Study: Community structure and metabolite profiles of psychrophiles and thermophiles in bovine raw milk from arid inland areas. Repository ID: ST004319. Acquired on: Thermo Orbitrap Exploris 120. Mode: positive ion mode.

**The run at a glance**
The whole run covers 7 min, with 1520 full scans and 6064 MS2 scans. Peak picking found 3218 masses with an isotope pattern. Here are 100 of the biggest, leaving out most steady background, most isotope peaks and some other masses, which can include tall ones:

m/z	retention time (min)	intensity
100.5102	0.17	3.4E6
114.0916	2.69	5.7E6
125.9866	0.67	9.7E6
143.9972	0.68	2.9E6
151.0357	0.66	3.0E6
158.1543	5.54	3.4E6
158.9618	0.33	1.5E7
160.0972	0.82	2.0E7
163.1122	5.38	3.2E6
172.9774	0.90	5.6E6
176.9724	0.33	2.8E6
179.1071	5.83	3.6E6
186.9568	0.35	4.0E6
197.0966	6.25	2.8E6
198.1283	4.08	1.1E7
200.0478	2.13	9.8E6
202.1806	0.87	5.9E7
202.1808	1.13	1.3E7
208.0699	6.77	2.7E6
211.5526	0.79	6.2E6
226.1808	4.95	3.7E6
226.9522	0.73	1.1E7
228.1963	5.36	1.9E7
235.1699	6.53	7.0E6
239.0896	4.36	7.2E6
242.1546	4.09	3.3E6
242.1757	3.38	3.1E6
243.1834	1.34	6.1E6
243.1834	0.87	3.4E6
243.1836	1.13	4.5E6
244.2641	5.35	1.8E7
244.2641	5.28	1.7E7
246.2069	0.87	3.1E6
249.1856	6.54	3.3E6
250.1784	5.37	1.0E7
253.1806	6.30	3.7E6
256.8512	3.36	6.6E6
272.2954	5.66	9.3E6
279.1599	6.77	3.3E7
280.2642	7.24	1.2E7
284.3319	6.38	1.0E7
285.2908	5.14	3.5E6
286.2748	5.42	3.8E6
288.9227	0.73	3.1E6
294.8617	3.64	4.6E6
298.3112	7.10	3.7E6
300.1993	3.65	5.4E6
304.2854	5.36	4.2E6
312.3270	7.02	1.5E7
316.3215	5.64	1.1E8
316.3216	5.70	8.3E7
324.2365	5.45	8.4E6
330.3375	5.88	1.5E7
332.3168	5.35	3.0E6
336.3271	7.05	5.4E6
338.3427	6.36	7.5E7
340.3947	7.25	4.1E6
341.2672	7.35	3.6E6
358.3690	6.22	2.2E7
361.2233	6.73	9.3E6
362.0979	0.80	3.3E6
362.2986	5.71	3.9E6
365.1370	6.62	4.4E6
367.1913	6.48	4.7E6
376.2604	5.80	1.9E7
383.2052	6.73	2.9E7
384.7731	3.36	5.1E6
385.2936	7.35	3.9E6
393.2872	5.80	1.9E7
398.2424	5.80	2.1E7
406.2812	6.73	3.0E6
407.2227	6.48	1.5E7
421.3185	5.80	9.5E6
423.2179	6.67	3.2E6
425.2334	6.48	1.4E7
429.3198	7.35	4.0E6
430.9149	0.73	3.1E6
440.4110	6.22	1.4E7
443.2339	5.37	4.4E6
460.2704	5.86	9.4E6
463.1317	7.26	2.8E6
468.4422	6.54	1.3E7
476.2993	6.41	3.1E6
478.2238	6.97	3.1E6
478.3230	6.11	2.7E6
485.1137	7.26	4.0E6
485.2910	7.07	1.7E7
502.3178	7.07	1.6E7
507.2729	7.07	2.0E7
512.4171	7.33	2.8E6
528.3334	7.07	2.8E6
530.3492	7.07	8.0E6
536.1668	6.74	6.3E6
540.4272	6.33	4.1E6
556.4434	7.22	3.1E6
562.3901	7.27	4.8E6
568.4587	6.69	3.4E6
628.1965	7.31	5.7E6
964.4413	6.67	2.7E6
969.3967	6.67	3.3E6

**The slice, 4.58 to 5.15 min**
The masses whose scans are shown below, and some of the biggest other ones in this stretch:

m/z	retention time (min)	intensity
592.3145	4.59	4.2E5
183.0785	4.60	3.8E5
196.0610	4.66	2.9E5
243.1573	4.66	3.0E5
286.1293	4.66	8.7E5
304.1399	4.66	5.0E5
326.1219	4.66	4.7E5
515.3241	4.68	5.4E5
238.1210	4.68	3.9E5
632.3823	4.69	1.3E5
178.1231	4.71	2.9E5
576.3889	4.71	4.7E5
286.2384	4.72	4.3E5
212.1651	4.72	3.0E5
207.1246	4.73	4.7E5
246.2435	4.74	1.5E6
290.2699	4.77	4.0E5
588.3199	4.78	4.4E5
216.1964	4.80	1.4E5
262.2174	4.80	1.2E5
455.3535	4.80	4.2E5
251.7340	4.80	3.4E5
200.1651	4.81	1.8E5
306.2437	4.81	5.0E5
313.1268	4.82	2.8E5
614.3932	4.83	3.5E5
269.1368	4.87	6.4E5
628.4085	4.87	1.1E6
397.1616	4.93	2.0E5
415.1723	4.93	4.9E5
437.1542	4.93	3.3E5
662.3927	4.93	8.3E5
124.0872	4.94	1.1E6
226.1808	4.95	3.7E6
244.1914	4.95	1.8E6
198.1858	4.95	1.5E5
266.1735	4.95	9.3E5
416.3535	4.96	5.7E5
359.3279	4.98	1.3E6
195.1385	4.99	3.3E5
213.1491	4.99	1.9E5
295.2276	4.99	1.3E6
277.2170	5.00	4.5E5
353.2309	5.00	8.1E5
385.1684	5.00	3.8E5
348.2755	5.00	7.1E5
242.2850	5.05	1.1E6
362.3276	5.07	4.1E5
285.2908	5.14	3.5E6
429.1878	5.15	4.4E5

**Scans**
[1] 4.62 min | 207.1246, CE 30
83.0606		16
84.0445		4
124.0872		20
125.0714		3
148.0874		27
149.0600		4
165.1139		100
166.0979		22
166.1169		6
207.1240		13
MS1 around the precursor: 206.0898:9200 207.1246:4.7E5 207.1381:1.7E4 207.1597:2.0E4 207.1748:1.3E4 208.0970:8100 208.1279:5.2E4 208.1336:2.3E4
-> Likely formula C10H14N4O ([M+H]+, ion C10H15N4O+). (p = 0.81).
Peak assignments: m/z 207.1240 C10H15N4O+ precursor; m/z 166.0979 C8H12N3O+ loss of C2H3N; m/z 165.1139 C8H13N4+ loss of C2H2O; m/z 148.0874 C8H10N3+ loss of C2H5NO; m/z 124.0872 C6H10N3+ loss of C4H5NO; m/z 84.0445 C4H6NO+; m/z 83.0606 C4H7N2+

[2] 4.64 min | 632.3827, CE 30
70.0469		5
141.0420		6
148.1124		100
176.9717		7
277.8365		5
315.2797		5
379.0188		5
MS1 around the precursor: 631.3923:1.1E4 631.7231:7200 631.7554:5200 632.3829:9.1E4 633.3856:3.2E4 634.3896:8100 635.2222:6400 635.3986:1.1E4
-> Best ion formula, uncertain: C36H50N5O5+. (p = 0.57).
Candidates for C36H49N5O5 [M+H]+, with the chance of each: CCC(C)C1NC(=O)C2C(CCN2C(=O)C(NC(=O)C(Cc2ccccc2)N(C)C)C(C)CC)Oc2ccc(cc2)C=CNC1=O (20%); CC(C)CC1NC(=O)C(NC(=O)C2CCCN2C(=O)C(Cc2ccccc2)N(C)C)C(C(C)C)Oc2ccc(cc2)C=CNC1=O (3%); none of these (77%)
Peak assignments: m/z 315.2797 C21H35N2+; m/z 148.1124 C10H14N+

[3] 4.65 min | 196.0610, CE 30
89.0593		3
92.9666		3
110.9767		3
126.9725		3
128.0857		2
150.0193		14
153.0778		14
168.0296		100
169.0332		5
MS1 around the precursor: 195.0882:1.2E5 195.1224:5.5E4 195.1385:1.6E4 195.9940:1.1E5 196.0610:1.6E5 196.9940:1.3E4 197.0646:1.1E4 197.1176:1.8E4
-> Likely formula C9H9NO4 ([M+H]+, ion C9H10NO4+). (p = 0.90).
Candidates for C9H9NO4 [M+H]+, with the chance of each: ethyl 3-nitrobenzoate, CCOC(=O)c1cccc([N+](=O)[O-])c1 (8%); ethyl 4-nitrobenzoate, CCOC(=O)c1ccc([N+](=O)[O-])cc1 (5%); none of these (87%)
Peak assignments: m/z 168.0296 C7H6NO4+ loss of C2H4; m/z 150.0193 C7H4NO3+ loss of C2H6O

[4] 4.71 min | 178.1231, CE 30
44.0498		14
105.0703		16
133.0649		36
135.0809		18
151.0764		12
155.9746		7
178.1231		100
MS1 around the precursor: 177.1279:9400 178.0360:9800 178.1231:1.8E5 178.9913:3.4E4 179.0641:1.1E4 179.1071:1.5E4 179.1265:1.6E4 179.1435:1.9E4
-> The ion is C11H16NO+. (p = 0.99).
Peak assignments: m/z 178.1231 C11H16NO+ precursor; m/z 135.0809 C9H11O+ loss of C2H5N; m/z 133.0649 C9H9O+ loss of C2H7N; m/z 105.0703 C8H9+ loss of C3H7NO; m/z 44.0498 C2H6N+

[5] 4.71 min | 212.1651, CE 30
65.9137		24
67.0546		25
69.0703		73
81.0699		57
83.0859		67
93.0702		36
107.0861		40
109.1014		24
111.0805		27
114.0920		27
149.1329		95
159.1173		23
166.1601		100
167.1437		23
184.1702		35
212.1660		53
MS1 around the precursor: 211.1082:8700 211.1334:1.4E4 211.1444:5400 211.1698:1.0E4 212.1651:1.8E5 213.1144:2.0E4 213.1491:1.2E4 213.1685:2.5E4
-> The ion is C12H22NO2+. (p = 1.00).
Candidates, with the chance of each: azacyclotridecane-2,13-dione, O=C1CCCCCCCCCCC(=O)N1 as [M+H]+ (16%); 12-amino-12-oxododecanoic acid, NC(=O)CCCCCCCCCCC(=O)O as [M+H-H2O]+ (in silico) (9%); none of these (75%)
Peak assignments: m/z 212.1660 C12H22NO2+ precursor; m/z 184.1702 C11H22NO+ loss of CO; m/z 167.1437 C11H19O+ loss of CH3NO; m/z 166.1601 C11H20N+ loss of CH2O2; m/z 159.1173 C12H15+ loss of 2 H2O + NH3; m/z 149.1329 C11H17+ loss of CH5NO2; m/z 114.0920 C6H12NO+ loss of C6H10O; m/z 111.0805 C7H11O+; m/z 109.1014 C8H13+; m/z 107.0861 C8H11+; m/z 93.0702 C7H9+; m/z 83.0859 C6H11+; m/z 81.0699 C6H9+; m/z 69.0703 C5H9+; m/z 67.0546 C5H7+

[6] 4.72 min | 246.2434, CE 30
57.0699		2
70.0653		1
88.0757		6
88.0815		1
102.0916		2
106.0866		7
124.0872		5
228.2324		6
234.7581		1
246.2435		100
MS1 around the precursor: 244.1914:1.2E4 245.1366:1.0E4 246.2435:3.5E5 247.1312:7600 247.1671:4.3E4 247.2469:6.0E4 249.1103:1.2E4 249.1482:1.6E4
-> The ion is C14H32NO2+. (p = 1.00). Class: Fatty Acyls.
Peak assignments: m/z 246.2435 C14H32NO2+ precursor; m/z 228.2324 C14H30NO+ loss of H2O; m/z 57.0699 C4H9+

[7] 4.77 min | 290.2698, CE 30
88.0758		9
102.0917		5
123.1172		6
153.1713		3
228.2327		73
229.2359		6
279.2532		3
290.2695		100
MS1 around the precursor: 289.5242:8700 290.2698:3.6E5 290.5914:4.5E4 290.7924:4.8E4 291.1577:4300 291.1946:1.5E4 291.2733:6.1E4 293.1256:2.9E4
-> The ion is C16H36NO3+. (p = 1.00).
Peak assignments: m/z 290.2695 C16H36NO3+ precursor; m/z 228.2327 C14H30NO+ loss of C2H6O2; m/z 123.1172 C9H15+; m/z 102.0917 C5H12NO+; m/z 88.0758 C4H10NO+

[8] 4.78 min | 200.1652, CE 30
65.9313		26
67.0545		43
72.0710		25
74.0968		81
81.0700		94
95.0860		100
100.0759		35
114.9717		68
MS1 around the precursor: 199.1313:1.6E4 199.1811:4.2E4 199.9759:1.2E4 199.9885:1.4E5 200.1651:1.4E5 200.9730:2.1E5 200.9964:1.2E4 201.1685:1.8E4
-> The ion is C11H22NO2+. (p = 1.00).
Peak assignments: m/z 95.0860 C7H11+; m/z 81.0700 C6H9+; m/z 67.0545 C5H7+

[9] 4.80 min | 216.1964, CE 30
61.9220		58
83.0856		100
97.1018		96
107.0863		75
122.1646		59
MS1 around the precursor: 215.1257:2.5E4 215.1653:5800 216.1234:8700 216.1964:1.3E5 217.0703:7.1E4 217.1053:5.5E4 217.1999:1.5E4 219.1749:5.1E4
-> The ion is C12H26NO2+. (p = 0.99).
Peak assignments: m/z 107.0863 C8H11+; m/z 97.1018 C7H13+; m/z 83.0856 C6H11+

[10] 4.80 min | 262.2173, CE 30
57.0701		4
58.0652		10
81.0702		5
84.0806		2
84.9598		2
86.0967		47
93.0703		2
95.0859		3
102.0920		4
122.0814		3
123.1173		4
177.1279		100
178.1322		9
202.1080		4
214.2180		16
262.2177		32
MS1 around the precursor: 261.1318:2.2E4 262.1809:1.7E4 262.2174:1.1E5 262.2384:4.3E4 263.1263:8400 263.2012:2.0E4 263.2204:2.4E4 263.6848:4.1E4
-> Best ion formula, uncertain: C17H28NO+. (p = 0.74).
Peak assignments: m/z 262.2177 C17H28NO+ precursor; m/z 177.1279 C12H17O+ loss of C5H11N; m/z 123.1173 C9H15+; m/z 86.0967 C5H12N+; m/z 81.0702 C6H9+; m/z 58.0652 C3H8N+; m/z 57.0701 C4H9+

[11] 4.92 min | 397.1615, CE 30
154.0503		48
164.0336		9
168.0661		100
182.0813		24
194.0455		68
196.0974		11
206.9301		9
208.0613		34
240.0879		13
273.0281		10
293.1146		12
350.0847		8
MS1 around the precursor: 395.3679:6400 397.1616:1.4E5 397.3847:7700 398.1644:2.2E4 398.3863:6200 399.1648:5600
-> The ion is C18H25N2O8+. (p = 0.91).
Peak assignments: m/z 293.1146 C14H17N2O5+; m/z 240.0879 C11H14NO5+; m/z 208.0613 C10H10NO4+; m/z 196.0974 C10H14NO3+; m/z 194.0455 C9H8NO4+; m/z 182.0813 C9H12NO3+; m/z 168.0661 C8H10NO3+; m/z 154.0503 C7H8NO3+

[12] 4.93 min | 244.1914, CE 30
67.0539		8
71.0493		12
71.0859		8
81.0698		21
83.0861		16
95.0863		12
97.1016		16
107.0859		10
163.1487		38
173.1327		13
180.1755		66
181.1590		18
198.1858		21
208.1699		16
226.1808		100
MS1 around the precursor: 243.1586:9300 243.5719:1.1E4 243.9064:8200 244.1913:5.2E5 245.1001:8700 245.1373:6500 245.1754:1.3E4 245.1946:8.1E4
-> Likely formula C13H25NO3 ([M+H]+, ion C13H26NO3+). (p = 0.96).
Candidates for C13H25NO3 [M+H]+, with the chance of each: 13-amino-13-oxotridecanoic acid, NC(=O)CCCCCCCCCCCC(=O)O (in silico) (21%); none of these (79%)
Peak assignments: m/z 226.1808 C13H24NO2+ loss of H2O; m/z 208.1699 C13H22NO+ loss of 2 H2O; m/z 198.1858 C12H24NO+ loss of CH2O2; m/z 181.1590 C12H21O+ loss of CH5NO2; m/z 180.1755 C12H22N+ loss of CH2O2 + H2O; m/z 173.1327 C13H17+; m/z 163.1487 C12H19+; m/z 107.0859 C8H11+; m/z 97.1016 C7H13+; m/z 95.0863 C7H11+; m/z 83.0861 C6H11+; m/z 81.0698 C6H9+; m/z 71.0859 C5H11+; m/z 71.0493 C4H7O+; m/z 67.0539 C5H7+

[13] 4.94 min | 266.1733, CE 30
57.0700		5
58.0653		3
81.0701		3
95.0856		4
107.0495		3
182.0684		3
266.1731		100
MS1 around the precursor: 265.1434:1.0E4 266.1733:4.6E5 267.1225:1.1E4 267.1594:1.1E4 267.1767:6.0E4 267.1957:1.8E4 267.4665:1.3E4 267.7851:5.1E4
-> Comes out with scan 12, and together they fit one molecule, C13H25NO3, as [M+H]+ there and [M+Na]+ here. [M+Na]+ of C13H25NO3; a weak lead is N-Undecanoylglycine, CCCCCCCCCCC(=O)NCC(=O)O or something close to it. Another ion of the same compound would help confirm this. (p = 0.53).
Peak assignments: m/z 266.1731 C13H25NNaO3+ precursor; m/z 107.0495 C7H7O+; m/z 95.0856 C7H11+; m/z 81.0701 C6H9+; m/z 58.0653 C3H8N+; m/z 57.0700 C4H9+

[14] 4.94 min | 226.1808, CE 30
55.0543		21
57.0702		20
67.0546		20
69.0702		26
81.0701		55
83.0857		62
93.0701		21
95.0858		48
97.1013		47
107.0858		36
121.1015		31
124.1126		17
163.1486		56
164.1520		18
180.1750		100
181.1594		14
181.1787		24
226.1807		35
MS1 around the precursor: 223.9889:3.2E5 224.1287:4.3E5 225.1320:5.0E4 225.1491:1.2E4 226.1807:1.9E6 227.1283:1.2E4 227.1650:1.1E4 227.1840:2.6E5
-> Elutes with scan 12, and the two masses fit one molecule, C13H25NO3, as [M+H]+ there and [M+H-H2O]+ here. That would make the ion C13H24NO2+.
Peak assignments: m/z 226.1807 C13H24NO2+ precursor; m/z 181.1594 C12H21O+ loss of CH3NO; m/z 180.1750 C12H22N+ loss of CH2O2; m/z 163.1486 C12H19+ loss of CH5NO2; m/z 124.1126 C8H14N+; m/z 121.1015 C9H13+; m/z 107.0858 C8H11+; m/z 97.1013 C7H13+; m/z 95.0858 C7H11+; m/z 93.0701 C7H9+; m/z 83.0857 C6H11+; m/z 81.0701 C6H9+; m/z 69.0702 C5H9+; m/z 67.0546 C5H7+; m/z 57.0702 C4H9+; m/z 55.0543 C4H7+

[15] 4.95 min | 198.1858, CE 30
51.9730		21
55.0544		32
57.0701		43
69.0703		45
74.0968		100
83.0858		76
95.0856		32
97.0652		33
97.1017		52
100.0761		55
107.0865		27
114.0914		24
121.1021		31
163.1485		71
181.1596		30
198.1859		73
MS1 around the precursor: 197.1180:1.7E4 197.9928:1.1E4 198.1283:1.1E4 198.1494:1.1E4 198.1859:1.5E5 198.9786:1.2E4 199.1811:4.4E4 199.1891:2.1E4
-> The ion is C12H24NO+. (p = 1.00).
Peak assignments: m/z 198.1859 C12H24NO+ precursor; m/z 181.1596 C12H21O+ loss of NH3; m/z 163.1485 C12H19+ loss of H2O + NH3; m/z 121.1021 C9H13+; m/z 114.0914 C6H12NO+ loss of C6H12; m/z 107.0865 C8H11+; m/z 100.0761 C5H10NO+ loss of C7H14; m/z 97.1017 C7H13+; m/z 97.0652 C6H9O+; m/z 95.0856 C7H11+; m/z 83.0858 C6H11+; m/z 74.0968 C4H12N+; m/z 69.0703 C5H9+; m/z 57.0701 C4H9+; m/z 55.0544 C4H7+

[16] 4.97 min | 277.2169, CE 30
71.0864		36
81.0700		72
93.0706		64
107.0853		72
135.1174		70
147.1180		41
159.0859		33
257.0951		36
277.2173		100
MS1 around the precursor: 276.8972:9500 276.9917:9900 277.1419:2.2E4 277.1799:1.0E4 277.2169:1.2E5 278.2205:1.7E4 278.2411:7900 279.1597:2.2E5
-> The ion is C18H29O2+. (p = 0.99). Class: Fatty Acyls.
Peak assignments: m/z 277.2173 C18H29O2+ precursor; m/z 147.1180 C11H15+; m/z 135.1174 C10H15+; m/z 107.0853 C8H11+; m/z 93.0706 C7H9+; m/z 81.0700 C6H9+; m/z 71.0864 C5H11+

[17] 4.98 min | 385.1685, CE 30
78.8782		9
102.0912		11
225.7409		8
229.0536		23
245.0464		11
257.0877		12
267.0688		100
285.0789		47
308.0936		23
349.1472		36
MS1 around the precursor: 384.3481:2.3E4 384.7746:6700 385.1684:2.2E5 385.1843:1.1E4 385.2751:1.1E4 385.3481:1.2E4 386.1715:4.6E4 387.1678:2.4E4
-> Precursor loses 2 H2O to 349.1472. Low-mass fragments fit 102.0912 C5H12NO+. Tentative formulas, best first: C21H26N2O3P+ 0.23.

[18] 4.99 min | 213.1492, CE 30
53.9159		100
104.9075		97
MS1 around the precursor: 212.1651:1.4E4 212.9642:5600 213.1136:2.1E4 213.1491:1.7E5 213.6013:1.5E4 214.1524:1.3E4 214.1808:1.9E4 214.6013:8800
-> Best ion formula, uncertain: C12H21O3+. Another ion of the same compound would help confirm this.

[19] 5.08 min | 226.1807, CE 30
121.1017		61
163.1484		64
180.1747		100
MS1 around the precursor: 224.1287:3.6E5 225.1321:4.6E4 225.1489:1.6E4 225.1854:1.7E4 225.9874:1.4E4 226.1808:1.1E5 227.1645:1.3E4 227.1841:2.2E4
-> Appears at about the same time as scan 12, and together they fit one molecule, C13H25NO3, as [M+H]+ there and [M+H-H2O]+ here. That would make the ion C13H24NO2+.
Peak assignments: m/z 180.1747 C12H22N+ loss of CH2O2; m/z 163.1484 C12H19+ loss of CH5NO2; m/z 121.1017 C9H13+

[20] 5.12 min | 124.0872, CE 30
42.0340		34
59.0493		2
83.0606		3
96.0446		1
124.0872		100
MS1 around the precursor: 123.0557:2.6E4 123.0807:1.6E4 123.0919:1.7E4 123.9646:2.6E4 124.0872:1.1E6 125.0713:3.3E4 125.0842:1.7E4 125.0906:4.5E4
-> Likely formula C6H9N3 ([M+H]+, ion C6H10N3+). (p = 0.92).
Candidates for C6H9N3 [M+H]+, with the chance of each: 2,4,6-trimethyl-1,3,5-triazine, Cc1nc(C)nc(C)n1 (43%); 3,3'-Iminobispropanenitrile, N#CCCNCCC#N (10%); 2,5-dimethylpyrimidin-4-amine, Cc1ncc(C)c(N)n1 (3%); none of these (44%)
Peak assignments: m/z 124.0872 C6H10N3+ precursor; m/z 83.0606 C4H7N2+ loss of C2H3N; m/z 42.0340 C2H4N+ loss of C4H6N2

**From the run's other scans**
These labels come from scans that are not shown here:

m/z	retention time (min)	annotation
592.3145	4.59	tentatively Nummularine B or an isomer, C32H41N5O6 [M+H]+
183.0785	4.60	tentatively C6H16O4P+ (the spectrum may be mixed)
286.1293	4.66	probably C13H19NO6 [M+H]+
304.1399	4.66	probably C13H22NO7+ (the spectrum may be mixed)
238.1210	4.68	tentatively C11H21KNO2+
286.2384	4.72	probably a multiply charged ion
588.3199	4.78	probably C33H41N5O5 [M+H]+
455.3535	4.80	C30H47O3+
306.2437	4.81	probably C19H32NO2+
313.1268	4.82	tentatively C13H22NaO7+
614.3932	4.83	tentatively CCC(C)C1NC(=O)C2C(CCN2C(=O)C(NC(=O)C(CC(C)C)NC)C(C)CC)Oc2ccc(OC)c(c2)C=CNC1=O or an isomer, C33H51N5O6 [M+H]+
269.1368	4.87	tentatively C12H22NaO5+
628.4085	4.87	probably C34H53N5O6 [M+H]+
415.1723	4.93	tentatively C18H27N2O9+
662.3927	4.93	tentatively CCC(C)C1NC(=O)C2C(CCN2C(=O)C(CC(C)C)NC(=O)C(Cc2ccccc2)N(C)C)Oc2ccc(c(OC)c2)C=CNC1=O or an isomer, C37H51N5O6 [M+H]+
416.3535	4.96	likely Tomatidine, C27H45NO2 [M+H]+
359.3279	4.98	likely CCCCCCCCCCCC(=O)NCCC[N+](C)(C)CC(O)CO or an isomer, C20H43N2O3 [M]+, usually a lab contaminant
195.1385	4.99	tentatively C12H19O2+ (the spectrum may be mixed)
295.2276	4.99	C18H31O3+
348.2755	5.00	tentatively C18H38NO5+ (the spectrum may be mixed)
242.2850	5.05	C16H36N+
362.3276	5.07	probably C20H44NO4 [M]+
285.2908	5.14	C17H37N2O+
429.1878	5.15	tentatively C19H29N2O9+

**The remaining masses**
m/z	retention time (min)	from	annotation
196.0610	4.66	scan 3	probably C9H9NO4 [M+H]+
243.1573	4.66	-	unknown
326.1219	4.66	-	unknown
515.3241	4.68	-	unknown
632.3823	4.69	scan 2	tentatively C36H50N5O5+
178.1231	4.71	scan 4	C11H16NO+
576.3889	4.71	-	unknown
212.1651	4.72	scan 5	C12H22NO2+
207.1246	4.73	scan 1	probably C10H14N4O [M+H]+
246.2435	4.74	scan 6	C14H32NO2+
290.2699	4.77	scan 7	C16H36NO3+
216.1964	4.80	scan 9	C12H26NO2+
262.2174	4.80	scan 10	tentatively C17H28NO+
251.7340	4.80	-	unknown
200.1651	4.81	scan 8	C11H22NO2+
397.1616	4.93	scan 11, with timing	probably [M+H-H2O]+ of the molecule that gives 415.1723 (tentatively C18H26N2O9)
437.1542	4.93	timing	probably [M+Na]+ of the molecule that gives 415.1723 (tentatively C18H26N2O9)
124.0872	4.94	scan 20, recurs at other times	probably C6H9N3 [M+H]+ (perhaps background, or a peak's tail)
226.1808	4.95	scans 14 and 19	C13H24NO2+
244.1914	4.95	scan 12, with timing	probably [M+H]+ of the molecule that gives 266.1735 (tentatively N-Undecanoylglycine or an isomer)
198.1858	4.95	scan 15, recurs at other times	C12H24NO+ (perhaps background, or a peak's tail)
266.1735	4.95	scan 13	tentatively N-Undecanoylglycine or an isomer, C13H25NO3 [M+Na]+
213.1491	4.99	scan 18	tentatively C12H21O3+
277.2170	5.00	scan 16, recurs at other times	C18H29O2+ (perhaps background, or a peak's tail)
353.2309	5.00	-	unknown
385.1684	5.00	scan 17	unknown

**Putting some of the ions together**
- At 4.93 min, 3 masses probably come from one molecule, C18H26N2O9: 415.1723 [M+H]+, 437.1542 [M+Na]+ and 397.1616 [M+H-H2O]+.
- At 4.95 min, 2 masses probably come from one molecule, tentatively N-Undecanoylglycine or an isomer (C13H25NO3): 266.1735 [M+Na]+ and 244.1914 [M+H]+.